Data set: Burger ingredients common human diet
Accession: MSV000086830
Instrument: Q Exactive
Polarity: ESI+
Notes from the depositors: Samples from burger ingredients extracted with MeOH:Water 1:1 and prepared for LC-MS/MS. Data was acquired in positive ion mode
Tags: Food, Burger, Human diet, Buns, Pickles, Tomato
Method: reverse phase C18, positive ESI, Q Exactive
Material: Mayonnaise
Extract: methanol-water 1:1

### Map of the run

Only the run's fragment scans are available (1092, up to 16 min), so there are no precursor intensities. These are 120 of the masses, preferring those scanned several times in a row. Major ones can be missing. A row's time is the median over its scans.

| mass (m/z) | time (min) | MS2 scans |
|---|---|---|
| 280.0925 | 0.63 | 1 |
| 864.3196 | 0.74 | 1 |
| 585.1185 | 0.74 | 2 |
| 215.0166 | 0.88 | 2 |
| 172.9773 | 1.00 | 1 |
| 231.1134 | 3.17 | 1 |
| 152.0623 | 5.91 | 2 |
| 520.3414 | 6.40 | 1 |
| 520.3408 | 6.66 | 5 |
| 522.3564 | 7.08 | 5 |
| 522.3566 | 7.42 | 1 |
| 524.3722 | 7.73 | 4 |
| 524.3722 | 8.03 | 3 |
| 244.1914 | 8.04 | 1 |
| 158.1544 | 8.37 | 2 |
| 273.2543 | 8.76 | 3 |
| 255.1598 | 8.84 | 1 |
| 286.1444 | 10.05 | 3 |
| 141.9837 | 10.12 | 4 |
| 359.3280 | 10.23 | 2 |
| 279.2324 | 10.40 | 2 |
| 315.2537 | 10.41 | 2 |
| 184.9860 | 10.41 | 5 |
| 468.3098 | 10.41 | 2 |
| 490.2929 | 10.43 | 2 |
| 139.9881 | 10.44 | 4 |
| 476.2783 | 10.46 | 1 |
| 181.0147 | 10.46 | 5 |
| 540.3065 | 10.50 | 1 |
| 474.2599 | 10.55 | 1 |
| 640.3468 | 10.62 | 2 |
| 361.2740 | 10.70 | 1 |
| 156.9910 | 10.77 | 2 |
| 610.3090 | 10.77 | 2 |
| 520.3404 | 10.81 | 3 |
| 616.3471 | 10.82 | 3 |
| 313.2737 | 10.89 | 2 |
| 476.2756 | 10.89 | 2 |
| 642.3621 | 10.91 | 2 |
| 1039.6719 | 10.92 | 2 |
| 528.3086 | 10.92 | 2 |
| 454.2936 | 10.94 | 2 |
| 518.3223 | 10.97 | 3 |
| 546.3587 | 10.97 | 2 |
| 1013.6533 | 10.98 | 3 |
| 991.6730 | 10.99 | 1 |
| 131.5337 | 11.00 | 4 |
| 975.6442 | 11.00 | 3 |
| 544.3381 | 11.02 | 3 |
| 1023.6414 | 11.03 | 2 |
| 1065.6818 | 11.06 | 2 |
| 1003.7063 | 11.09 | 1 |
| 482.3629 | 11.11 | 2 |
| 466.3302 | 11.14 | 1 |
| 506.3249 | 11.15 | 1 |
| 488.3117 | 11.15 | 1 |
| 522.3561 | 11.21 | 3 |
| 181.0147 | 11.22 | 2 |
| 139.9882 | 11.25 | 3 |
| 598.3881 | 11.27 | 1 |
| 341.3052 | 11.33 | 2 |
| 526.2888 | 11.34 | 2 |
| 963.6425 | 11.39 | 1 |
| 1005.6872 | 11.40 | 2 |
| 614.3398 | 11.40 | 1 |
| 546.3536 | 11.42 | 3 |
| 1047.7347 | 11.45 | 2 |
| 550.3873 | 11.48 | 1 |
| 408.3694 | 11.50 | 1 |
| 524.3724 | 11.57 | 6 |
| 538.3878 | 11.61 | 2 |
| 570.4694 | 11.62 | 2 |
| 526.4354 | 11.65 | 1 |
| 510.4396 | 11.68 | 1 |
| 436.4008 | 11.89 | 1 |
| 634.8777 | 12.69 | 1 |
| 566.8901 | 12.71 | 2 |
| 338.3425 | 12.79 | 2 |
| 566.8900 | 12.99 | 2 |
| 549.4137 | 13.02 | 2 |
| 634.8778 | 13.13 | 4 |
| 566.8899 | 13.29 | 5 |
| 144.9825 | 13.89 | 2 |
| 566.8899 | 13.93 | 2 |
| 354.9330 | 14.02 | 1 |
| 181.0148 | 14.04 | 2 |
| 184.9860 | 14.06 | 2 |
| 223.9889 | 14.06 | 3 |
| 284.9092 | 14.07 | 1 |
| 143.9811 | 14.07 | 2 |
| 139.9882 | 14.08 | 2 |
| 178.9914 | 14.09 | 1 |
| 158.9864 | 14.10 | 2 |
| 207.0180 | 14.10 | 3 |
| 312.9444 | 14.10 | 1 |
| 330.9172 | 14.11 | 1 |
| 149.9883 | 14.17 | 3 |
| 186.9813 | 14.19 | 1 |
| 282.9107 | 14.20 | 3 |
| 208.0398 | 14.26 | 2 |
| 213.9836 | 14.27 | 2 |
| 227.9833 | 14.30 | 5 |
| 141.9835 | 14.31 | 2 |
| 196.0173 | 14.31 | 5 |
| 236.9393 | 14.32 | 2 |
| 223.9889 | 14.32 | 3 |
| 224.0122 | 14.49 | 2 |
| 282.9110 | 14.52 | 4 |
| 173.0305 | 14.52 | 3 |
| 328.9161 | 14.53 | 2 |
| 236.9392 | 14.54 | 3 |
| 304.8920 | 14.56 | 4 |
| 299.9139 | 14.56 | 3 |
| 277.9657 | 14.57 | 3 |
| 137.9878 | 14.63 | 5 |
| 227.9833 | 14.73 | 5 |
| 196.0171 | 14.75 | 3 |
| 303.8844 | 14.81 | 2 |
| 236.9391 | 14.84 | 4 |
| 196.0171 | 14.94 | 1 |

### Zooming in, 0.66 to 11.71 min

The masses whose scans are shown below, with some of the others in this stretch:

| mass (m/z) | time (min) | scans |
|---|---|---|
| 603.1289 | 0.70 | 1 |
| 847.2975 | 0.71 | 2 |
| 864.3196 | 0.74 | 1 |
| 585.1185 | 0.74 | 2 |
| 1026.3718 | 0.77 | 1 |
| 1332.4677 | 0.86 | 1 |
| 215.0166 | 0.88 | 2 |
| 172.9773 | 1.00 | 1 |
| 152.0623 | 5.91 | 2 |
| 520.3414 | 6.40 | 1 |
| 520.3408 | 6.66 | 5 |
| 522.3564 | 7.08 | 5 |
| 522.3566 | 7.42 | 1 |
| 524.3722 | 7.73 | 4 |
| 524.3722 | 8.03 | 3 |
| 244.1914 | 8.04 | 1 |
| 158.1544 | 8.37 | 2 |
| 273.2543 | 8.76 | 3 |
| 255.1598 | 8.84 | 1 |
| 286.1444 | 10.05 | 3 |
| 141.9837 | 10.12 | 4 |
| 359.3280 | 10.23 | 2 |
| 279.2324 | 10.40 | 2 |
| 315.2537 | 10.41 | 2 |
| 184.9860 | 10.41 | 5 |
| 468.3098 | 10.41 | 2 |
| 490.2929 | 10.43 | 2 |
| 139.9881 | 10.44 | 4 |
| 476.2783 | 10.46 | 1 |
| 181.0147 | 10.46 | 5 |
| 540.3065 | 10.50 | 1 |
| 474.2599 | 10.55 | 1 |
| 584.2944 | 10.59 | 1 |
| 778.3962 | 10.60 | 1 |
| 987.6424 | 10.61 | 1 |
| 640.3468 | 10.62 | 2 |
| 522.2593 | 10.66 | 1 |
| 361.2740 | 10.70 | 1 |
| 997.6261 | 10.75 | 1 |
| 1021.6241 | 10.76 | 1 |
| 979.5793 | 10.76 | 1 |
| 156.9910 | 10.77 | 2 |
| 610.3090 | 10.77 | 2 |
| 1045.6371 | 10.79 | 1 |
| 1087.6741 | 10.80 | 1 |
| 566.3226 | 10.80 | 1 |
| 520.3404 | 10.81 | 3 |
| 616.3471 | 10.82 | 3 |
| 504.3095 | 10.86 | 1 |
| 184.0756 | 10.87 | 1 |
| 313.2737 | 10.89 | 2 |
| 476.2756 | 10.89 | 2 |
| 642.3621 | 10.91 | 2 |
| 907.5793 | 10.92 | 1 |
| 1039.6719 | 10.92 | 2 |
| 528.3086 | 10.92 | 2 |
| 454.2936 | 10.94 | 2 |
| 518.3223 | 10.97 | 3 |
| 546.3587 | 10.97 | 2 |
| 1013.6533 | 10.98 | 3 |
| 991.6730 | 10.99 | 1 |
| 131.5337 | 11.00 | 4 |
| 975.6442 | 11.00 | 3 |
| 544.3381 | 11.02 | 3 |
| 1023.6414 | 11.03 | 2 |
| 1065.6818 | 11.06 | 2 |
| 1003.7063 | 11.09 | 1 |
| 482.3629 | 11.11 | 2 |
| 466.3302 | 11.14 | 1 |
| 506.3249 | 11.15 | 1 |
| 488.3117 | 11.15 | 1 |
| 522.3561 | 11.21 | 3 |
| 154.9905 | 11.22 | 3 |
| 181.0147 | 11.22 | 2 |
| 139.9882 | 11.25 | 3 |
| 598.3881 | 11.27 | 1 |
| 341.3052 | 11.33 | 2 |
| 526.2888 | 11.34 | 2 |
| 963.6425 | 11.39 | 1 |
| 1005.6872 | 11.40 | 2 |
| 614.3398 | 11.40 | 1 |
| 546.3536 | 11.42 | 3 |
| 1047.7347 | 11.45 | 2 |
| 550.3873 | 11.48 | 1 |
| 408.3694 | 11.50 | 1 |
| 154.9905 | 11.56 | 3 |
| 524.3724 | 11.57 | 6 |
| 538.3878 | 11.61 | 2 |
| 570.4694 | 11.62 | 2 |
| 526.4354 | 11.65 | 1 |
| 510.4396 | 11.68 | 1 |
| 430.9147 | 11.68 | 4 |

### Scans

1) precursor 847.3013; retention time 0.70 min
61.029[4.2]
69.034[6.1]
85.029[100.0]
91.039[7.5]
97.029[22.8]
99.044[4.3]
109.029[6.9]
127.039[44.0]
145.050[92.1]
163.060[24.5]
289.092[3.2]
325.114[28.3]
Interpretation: Unassigned.

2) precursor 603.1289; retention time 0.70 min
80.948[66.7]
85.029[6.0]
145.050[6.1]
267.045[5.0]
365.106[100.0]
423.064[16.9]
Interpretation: Precursor loses C6H12O6 to 423.064.

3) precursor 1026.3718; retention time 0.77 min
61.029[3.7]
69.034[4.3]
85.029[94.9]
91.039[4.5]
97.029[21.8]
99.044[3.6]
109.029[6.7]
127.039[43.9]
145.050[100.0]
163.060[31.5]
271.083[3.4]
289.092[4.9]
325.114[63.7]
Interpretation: Not annotated.

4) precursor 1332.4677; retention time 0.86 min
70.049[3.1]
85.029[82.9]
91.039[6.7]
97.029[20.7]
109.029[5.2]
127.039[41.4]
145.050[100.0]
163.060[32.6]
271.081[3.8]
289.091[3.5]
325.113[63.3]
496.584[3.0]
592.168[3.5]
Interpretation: No annotation.

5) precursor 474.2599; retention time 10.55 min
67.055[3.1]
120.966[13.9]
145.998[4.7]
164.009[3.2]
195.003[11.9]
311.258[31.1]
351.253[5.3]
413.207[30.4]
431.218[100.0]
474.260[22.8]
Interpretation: Tentatively the lipid LPE 16:1 (C21H42NO7P, [M+Na]+). (p = 0.52).
Peak assignments: 145.998 = C2H6NNaO3P+; 195.003 = C3H9NaO6P+; 311.258 = C19H35O3+; 413.207 = C19H35NaO6P+ (loss of C2H7NO); 431.218 = C19H37NaO7P+ (loss of C2H5N); 474.260 = C21H42NNaO7P+ (precursor)

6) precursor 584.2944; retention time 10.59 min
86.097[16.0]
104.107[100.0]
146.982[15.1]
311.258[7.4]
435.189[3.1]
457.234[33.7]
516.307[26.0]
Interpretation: Unknown.

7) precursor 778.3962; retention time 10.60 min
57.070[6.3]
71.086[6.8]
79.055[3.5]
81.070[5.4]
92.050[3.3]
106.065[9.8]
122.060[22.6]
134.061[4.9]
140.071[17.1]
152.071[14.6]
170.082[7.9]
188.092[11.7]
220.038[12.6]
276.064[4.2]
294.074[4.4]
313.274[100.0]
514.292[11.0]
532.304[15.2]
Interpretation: No annotation.

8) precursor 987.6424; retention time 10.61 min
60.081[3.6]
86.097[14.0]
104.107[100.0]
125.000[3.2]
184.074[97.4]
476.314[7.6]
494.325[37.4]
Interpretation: Tentative composition C48H97N2O14P2+. (p = 0.88).
Peak assignments: 86.097 = C5H12N+; 104.107 = C5H14NO+; 184.074 = C5H15NO4P+; 476.314 = C24H47NO6P+; 494.325 = C24H49NO7P+

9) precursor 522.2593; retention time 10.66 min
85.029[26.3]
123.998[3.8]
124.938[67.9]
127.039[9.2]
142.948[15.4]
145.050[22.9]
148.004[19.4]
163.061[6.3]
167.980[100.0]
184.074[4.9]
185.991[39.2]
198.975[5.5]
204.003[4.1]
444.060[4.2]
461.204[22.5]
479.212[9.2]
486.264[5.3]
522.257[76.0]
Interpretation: Not annotated.

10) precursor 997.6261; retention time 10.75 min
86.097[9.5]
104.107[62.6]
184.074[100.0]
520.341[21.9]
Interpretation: No annotation.

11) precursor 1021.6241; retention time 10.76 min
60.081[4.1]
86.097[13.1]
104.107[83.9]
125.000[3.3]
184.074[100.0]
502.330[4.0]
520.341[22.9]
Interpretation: No confident match or formula.

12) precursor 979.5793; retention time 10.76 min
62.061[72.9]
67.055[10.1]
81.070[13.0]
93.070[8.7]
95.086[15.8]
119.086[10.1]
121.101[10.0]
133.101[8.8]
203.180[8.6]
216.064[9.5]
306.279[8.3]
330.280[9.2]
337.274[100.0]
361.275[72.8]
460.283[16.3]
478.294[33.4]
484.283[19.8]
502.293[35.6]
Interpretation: Not annotated.

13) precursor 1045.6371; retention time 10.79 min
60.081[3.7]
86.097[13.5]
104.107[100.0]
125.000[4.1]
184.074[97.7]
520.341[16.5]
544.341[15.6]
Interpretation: Not annotated.

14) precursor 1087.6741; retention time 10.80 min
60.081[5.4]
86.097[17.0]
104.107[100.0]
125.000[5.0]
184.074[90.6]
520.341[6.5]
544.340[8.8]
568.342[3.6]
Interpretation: Tentative composition C56H101N2O14P2+. (p = 0.59).
Peak assignments: 60.081 = C3H10N+; 86.097 = C5H12N+; 104.107 = C5H14NO+; 125.000 = C2H6O4P+; 184.074 = C5H15NO4P+

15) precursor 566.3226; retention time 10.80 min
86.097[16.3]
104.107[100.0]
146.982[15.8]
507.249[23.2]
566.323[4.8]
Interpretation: Tentatively the lipid LPC 20:4 (C28H50NO7P, [M+Na]+). (p = 0.54).
Peak assignments: 86.097 = C5H12N+; 104.107 = C5H14NO+; 146.982 = C2H5NaO4P+; 507.249 = C25H41NaO7P+ (loss of C3H9N); 566.323 = C28H50NNaO7P+ (precursor)

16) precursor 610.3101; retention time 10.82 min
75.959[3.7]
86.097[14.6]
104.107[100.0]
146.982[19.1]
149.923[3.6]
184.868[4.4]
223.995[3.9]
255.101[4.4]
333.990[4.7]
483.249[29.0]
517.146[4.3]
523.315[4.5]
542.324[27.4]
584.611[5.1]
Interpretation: Unassigned.

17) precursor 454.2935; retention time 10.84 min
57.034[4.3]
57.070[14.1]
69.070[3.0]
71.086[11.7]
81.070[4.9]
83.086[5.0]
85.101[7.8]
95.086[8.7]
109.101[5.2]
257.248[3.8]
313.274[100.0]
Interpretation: lysophosphatidylethanolamine; LPE 16:0; C21H44NO7P; [M+H]+.
Peak assignments: 57.034 = C3H5O+; 57.070 = C4H9+; 71.086 = C5H11+; 81.070 = C6H9+; 83.086 = C6H11+; 85.101 = C6H13+; 95.086 = C7H11+; 109.101 = C8H13+; 313.274 = C19H37O3+

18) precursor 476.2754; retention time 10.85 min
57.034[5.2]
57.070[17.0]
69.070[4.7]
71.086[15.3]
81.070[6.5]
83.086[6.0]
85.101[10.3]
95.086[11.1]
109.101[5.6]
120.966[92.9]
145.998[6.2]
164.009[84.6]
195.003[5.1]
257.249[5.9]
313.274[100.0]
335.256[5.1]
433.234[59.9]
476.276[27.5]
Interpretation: Appears at about the same time as scan 17, and the two masses fit one molecule, C21H44NO7P, as [M+H]+ there and [M+Na]+ here. So this ion is probably C21H44NNaO7P+.
Peak assignments: 57.034 = C3H5O+; 57.070 = C4H9+; 69.070 = C5H9+; 71.086 = C5H11+; 81.070 = C6H9+; 83.086 = C6H11+; 85.101 = C6H13+; 95.086 = C7H11+; 109.101 = C8H13+; 145.998 = C2H6NNaO3P+; 164.009 = C2H8NNaO4P+; 195.003 = C3H9NaO6P+; 257.249 = C16H33O2+; 313.274 = C19H37O3+; 335.256 = C19H36NaO3+; 433.234 = C19H39NaO7P+ (loss of C2H5N); 476.276 = C21H44NNaO7P+ (precursor)

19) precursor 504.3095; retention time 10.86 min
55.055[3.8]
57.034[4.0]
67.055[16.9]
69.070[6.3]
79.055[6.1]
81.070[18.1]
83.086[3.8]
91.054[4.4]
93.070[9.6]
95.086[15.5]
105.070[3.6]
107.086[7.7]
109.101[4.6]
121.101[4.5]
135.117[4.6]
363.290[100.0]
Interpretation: Level 3: LPE 20:3 | C25H46NO7P | [M+H]+. Double-bond position and branching are not determined.
Peak assignments: 57.034 = C3H5O+; 67.055 = C5H7+; 69.070 = C5H9+; 79.055 = C6H7+; 81.070 = C6H9+; 91.054 = C7H7+; 93.070 = C7H9+; 95.086 = C7H11+; 107.086 = C8H11+; 109.101 = C8H13+; 121.101 = C9H13+; 135.117 = C10H15+; 363.290 = C23H39O3+

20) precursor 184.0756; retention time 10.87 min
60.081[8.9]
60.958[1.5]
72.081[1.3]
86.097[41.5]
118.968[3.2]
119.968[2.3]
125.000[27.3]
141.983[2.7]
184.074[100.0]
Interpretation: Ion formula C5H15NO4P+; adduct and structure open. (p = 0.92).
Peak assignments: 60.081 = C3H10N+; 86.097 = C5H12N+ (loss of H3PO4); 125.000 = C2H6O4P+ (loss of C3H9N); 184.074 = C5H15NO4P+ (precursor)

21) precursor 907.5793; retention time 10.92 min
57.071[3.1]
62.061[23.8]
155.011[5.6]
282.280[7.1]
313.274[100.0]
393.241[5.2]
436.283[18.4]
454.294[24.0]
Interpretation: Appears at about the same time as scan 17, and the two masses fit one molecule, C21H44NO7P, as [M+H]+ there and [2M+H]+ here. The ion is then C42H89N2O14P2+.
Peak assignments: 62.061 = C2H8NO+; 155.011 = C3H8O5P+; 282.280 = C18H36NO+; 313.274 = C19H37O3+; 393.241 = C19H38O6P+; 436.283 = C21H43NO6P+; 454.294 = C21H45NO7P+

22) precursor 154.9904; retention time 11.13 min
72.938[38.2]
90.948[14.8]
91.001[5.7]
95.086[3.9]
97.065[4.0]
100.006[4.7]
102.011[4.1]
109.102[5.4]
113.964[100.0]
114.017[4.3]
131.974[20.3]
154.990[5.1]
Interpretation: Reads as inorganic or metal-containing ion. (p = 0.80)

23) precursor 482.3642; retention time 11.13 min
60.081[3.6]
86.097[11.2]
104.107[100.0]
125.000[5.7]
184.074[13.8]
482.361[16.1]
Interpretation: Probably LPC O-16:0, C24H52NO6P, as [M+H]+. (p = 0.84).
Peak assignments: 86.097 = C5H12N+; 104.107 = C5H14NO+; 125.000 = C2H6O4P+; 184.074 = C5H15NO4P+; 482.361 = C24H53NO6P+ (precursor)

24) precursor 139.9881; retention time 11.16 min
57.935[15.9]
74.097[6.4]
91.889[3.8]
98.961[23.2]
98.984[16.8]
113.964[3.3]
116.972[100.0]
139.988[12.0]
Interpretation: Reads as inorganic or metal-containing ion. (p = 0.80)

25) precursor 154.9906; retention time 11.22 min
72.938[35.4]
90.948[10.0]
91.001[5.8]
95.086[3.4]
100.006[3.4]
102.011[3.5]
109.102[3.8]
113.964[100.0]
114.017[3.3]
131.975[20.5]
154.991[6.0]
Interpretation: Reads as inorganic or metal-containing ion. (p = 0.80)

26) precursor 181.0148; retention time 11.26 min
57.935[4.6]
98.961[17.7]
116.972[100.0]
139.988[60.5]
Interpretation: Reads as inorganic or metal-containing ion. (p = 0.80)

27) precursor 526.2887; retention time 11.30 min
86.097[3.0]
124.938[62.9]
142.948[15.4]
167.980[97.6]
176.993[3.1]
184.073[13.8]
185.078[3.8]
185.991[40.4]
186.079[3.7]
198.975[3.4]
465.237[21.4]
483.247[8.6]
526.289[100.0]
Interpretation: Tentative formulas, best first: C24H50NO5P2S+, score 0.09.

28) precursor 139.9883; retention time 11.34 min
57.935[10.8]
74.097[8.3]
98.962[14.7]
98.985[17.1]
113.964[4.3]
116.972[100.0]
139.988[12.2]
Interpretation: Reads as inorganic or metal-containing ion. (p = 0.80)

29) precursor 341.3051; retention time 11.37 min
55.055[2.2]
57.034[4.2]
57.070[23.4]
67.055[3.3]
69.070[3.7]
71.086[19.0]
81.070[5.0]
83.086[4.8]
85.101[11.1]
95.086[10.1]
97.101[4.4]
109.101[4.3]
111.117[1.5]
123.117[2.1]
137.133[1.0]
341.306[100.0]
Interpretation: Tentatively the lipid MG 18:0 (C21H42O4, [M+H-H2O]+). (p = 0.59).
Peak assignments: 55.055 = C4H7+; 57.034 = C3H5O+; 57.070 = C4H9+; 67.055 = C5H7+; 69.070 = C5H9+; 71.086 = C5H11+; 81.070 = C6H9+; 83.086 = C6H11+; 85.101 = C6H13+; 95.086 = C7H11+; 97.101 = C7H13+; 109.101 = C8H13+; 111.117 = C8H15+; 123.117 = C9H15+; 137.133 = C10H17+; 341.306 = C21H41O3+ (precursor)

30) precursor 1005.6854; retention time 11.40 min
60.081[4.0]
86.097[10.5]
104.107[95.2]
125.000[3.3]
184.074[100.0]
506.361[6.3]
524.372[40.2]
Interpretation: Not annotated.

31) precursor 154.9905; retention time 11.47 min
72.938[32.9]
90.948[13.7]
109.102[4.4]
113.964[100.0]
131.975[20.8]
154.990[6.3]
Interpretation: Reads as inorganic or metal-containing ion. (p = 0.80)

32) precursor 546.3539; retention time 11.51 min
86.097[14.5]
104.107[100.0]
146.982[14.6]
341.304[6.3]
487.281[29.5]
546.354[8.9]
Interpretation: C26H54NNaO7P+; most likely C26H54NO7P as [M+Na]+. No structure assigned. (p = 0.98). Likely class: Glycerophospholipids.
Peak assignments: 86.097 = C5H12N+; 104.107 = C5H14NO+; 146.982 = C2H5NaO4P+; 487.281 = C23H45NaO7P+ (loss of C3H9N); 546.354 = C26H54NNaO7P+ (precursor)

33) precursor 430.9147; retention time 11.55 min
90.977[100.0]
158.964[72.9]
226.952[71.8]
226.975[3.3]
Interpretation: Reads as salt cluster ion. (p = 0.84)

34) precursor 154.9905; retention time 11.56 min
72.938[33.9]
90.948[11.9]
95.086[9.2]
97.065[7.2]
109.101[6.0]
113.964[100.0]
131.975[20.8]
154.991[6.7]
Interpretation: Reads as inorganic or metal-containing ion. (p = 0.80)

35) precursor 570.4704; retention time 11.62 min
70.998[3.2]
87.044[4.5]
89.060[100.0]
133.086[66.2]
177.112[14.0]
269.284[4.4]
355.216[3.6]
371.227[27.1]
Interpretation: No confident match or formula.

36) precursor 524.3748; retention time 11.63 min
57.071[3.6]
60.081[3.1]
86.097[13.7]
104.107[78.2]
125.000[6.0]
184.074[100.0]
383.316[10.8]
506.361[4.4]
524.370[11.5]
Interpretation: Ion formula C26H55NO7P+; adduct and structure open. (p = 1.00).
Peak assignments: 86.097 = C5H12N+; 104.107 = C5H14NO+; 125.000 = C2H6O4P+; 184.074 = C5H15NO4P+; 383.316 = C23H43O4+; 506.361 = C26H53NO6P+ (loss of H2O); 524.370 = C26H55NO7P+ (precursor)

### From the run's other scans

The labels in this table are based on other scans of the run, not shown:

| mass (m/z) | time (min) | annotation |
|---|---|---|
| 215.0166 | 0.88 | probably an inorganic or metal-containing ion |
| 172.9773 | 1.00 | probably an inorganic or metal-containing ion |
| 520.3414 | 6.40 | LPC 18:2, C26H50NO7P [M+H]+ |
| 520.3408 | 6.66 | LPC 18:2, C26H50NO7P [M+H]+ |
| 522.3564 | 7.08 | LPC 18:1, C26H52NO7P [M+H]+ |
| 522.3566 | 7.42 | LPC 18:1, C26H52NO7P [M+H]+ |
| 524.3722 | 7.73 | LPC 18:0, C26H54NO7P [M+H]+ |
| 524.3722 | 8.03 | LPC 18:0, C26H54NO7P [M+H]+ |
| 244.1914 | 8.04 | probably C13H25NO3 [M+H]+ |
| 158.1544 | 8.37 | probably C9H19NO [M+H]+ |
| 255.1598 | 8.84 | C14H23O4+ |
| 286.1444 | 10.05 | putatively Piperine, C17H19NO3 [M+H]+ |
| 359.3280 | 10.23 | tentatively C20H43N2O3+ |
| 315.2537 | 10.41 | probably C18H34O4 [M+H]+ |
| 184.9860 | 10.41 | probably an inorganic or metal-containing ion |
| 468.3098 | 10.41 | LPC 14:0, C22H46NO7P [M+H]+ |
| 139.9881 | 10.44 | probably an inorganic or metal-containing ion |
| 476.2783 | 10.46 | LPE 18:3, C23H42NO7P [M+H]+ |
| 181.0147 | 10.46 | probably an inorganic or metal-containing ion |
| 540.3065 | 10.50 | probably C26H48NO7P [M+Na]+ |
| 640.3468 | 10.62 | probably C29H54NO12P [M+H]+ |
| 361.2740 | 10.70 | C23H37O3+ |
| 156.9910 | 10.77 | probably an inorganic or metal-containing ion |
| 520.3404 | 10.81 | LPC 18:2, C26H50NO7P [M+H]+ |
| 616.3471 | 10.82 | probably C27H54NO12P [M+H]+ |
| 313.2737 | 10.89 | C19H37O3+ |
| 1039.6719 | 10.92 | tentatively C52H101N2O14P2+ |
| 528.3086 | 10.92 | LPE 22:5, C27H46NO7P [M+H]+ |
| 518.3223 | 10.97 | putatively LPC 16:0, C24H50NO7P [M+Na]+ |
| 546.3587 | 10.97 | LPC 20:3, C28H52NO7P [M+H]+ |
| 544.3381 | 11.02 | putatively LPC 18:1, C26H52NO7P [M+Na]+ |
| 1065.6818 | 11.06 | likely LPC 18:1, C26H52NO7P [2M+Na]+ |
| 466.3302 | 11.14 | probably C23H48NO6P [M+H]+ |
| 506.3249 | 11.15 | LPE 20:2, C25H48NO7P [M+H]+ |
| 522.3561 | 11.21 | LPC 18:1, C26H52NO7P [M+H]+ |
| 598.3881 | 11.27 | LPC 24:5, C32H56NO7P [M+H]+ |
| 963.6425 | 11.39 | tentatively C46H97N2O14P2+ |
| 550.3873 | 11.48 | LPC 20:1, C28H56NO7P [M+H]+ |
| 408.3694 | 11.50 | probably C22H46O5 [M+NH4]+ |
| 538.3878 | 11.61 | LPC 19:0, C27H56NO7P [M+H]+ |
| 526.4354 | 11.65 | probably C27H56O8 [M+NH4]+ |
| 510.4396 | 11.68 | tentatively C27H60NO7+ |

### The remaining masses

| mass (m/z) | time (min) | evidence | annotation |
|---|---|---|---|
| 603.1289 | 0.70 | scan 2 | unassigned |
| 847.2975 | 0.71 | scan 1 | unassigned |
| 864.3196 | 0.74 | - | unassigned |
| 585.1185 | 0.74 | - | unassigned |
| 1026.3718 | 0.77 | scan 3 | unassigned |
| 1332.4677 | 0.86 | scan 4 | unassigned |
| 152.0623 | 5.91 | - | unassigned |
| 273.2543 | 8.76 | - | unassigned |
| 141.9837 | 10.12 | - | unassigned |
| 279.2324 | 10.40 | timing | probably [M+H-2H2O]+ of the molecule that gives 315.2537 (C18H34O4) |
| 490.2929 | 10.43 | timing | probably [M+Na]+ of the molecule that gives 468.3098 (LPC 14:0) |
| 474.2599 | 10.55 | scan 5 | tentatively LPE 16:1, C21H42NO7P [M+Na]+ |
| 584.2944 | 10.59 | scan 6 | unassigned |
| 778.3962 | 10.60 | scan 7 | unassigned |
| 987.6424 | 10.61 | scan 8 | tentatively C48H97N2O14P2+ |
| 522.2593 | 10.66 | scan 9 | unassigned |
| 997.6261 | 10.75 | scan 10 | unassigned |
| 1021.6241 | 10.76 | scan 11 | unassigned |
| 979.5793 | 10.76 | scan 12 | unassigned |
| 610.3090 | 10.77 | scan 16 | unassigned |
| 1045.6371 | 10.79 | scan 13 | unassigned |
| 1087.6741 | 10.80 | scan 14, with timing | probably [2M+H]+ of the molecule that gives 566.3226 (tentatively LPC 20:4) |
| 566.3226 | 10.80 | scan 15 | tentatively LPC 20:4, C28H50NO7P [M+Na]+ |
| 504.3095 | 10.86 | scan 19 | LPE 20:3, C25H46NO7P [M+H]+ |
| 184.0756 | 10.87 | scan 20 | C5H15NO4P+ |
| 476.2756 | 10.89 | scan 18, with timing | probably [M+Na]+ of the molecule that gives 454.2936 (LPE 16:0) |
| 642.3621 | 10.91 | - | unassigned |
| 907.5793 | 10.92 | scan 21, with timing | probably [2M+H]+ of the molecule that gives 454.2936 (LPE 16:0) |
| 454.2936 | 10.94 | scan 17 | LPE 16:0, C21H44NO7P [M+H]+ |
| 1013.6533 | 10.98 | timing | probably [2M+Na]+ of the molecule that gives 518.3223 (putatively LPC 16:0) |
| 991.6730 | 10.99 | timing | probably [2M+H]+ of the molecule that gives 518.3223 (putatively LPC 16:0) |
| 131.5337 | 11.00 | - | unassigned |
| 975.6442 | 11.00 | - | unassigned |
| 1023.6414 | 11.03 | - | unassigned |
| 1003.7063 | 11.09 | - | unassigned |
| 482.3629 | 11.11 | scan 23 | likely LPC O-16:0, C24H52NO6P [M+H]+ |
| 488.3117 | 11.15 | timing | probably [M+Na]+ of the molecule that gives 466.3302 (C23H48NO6P) |
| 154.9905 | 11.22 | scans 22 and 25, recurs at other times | probably an inorganic or metal-containing ion (perhaps background, or a peak's tail) |
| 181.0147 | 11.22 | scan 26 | probably an inorganic or metal-containing ion |
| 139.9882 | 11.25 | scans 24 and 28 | probably an inorganic or metal-containing ion |
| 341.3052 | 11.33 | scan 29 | tentatively MG 18:0, C21H42O4 [M+H-H2O]+ |
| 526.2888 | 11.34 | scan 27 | unassigned |
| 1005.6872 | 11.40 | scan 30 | unassigned |
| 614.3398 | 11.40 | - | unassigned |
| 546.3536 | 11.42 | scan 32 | probably C26H54NO7P [M+Na]+ |
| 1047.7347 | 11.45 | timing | probably [2M+H]+ of the molecule that gives 546.3536 (C26H54NO7P) |
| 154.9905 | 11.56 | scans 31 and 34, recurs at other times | probably an inorganic or metal-containing ion (perhaps background, or a peak's tail) |
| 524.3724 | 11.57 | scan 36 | C26H55NO7P+ |
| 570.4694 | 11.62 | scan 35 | unassigned |
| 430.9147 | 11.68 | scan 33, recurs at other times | probably a salt cluster ion (perhaps background, or a peak's tail) |

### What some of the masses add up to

- At 10.41 min, 2 masses probably come from one molecule, C18H34O4: 315.2537 [M+H]+ and 279.2324 [M+H-2H2O]+.
- At 10.41 min, 2 masses probably come from one molecule, LPC 14:0 (C22H46NO7P): 468.3098 [M+H]+ and 490.2929 [M+Na]+.
- At 10.80 min, 2 masses probably come from one molecule, tentatively LPC 20:4 (C28H50NO7P): 566.3226 [M+Na]+ and 1087.6741 [2M+H]+.
- At 10.94 min, 3 masses probably come from one molecule, LPE 16:0 (C21H44NO7P): 454.2936 [M+H]+, 476.2756 [M+Na]+ and 907.5793 [2M+H]+.
- At 10.97 min, 3 masses probably come from one molecule, putatively LPC 16:0 (C24H50NO7P): 518.3223 [M+Na]+, 991.6730 [2M+H]+ and 1013.6533 [2M+Na]+.
- At 11.14 min, 2 masses probably come from one molecule, C23H48NO6P: 466.3302 [M+H]+ and 488.3117 [M+Na]+.
- At 11.42 min, 2 masses probably come from one molecule, C26H54NO7P: 546.3536 [M+Na]+ and 1047.7347 [2M+H]+.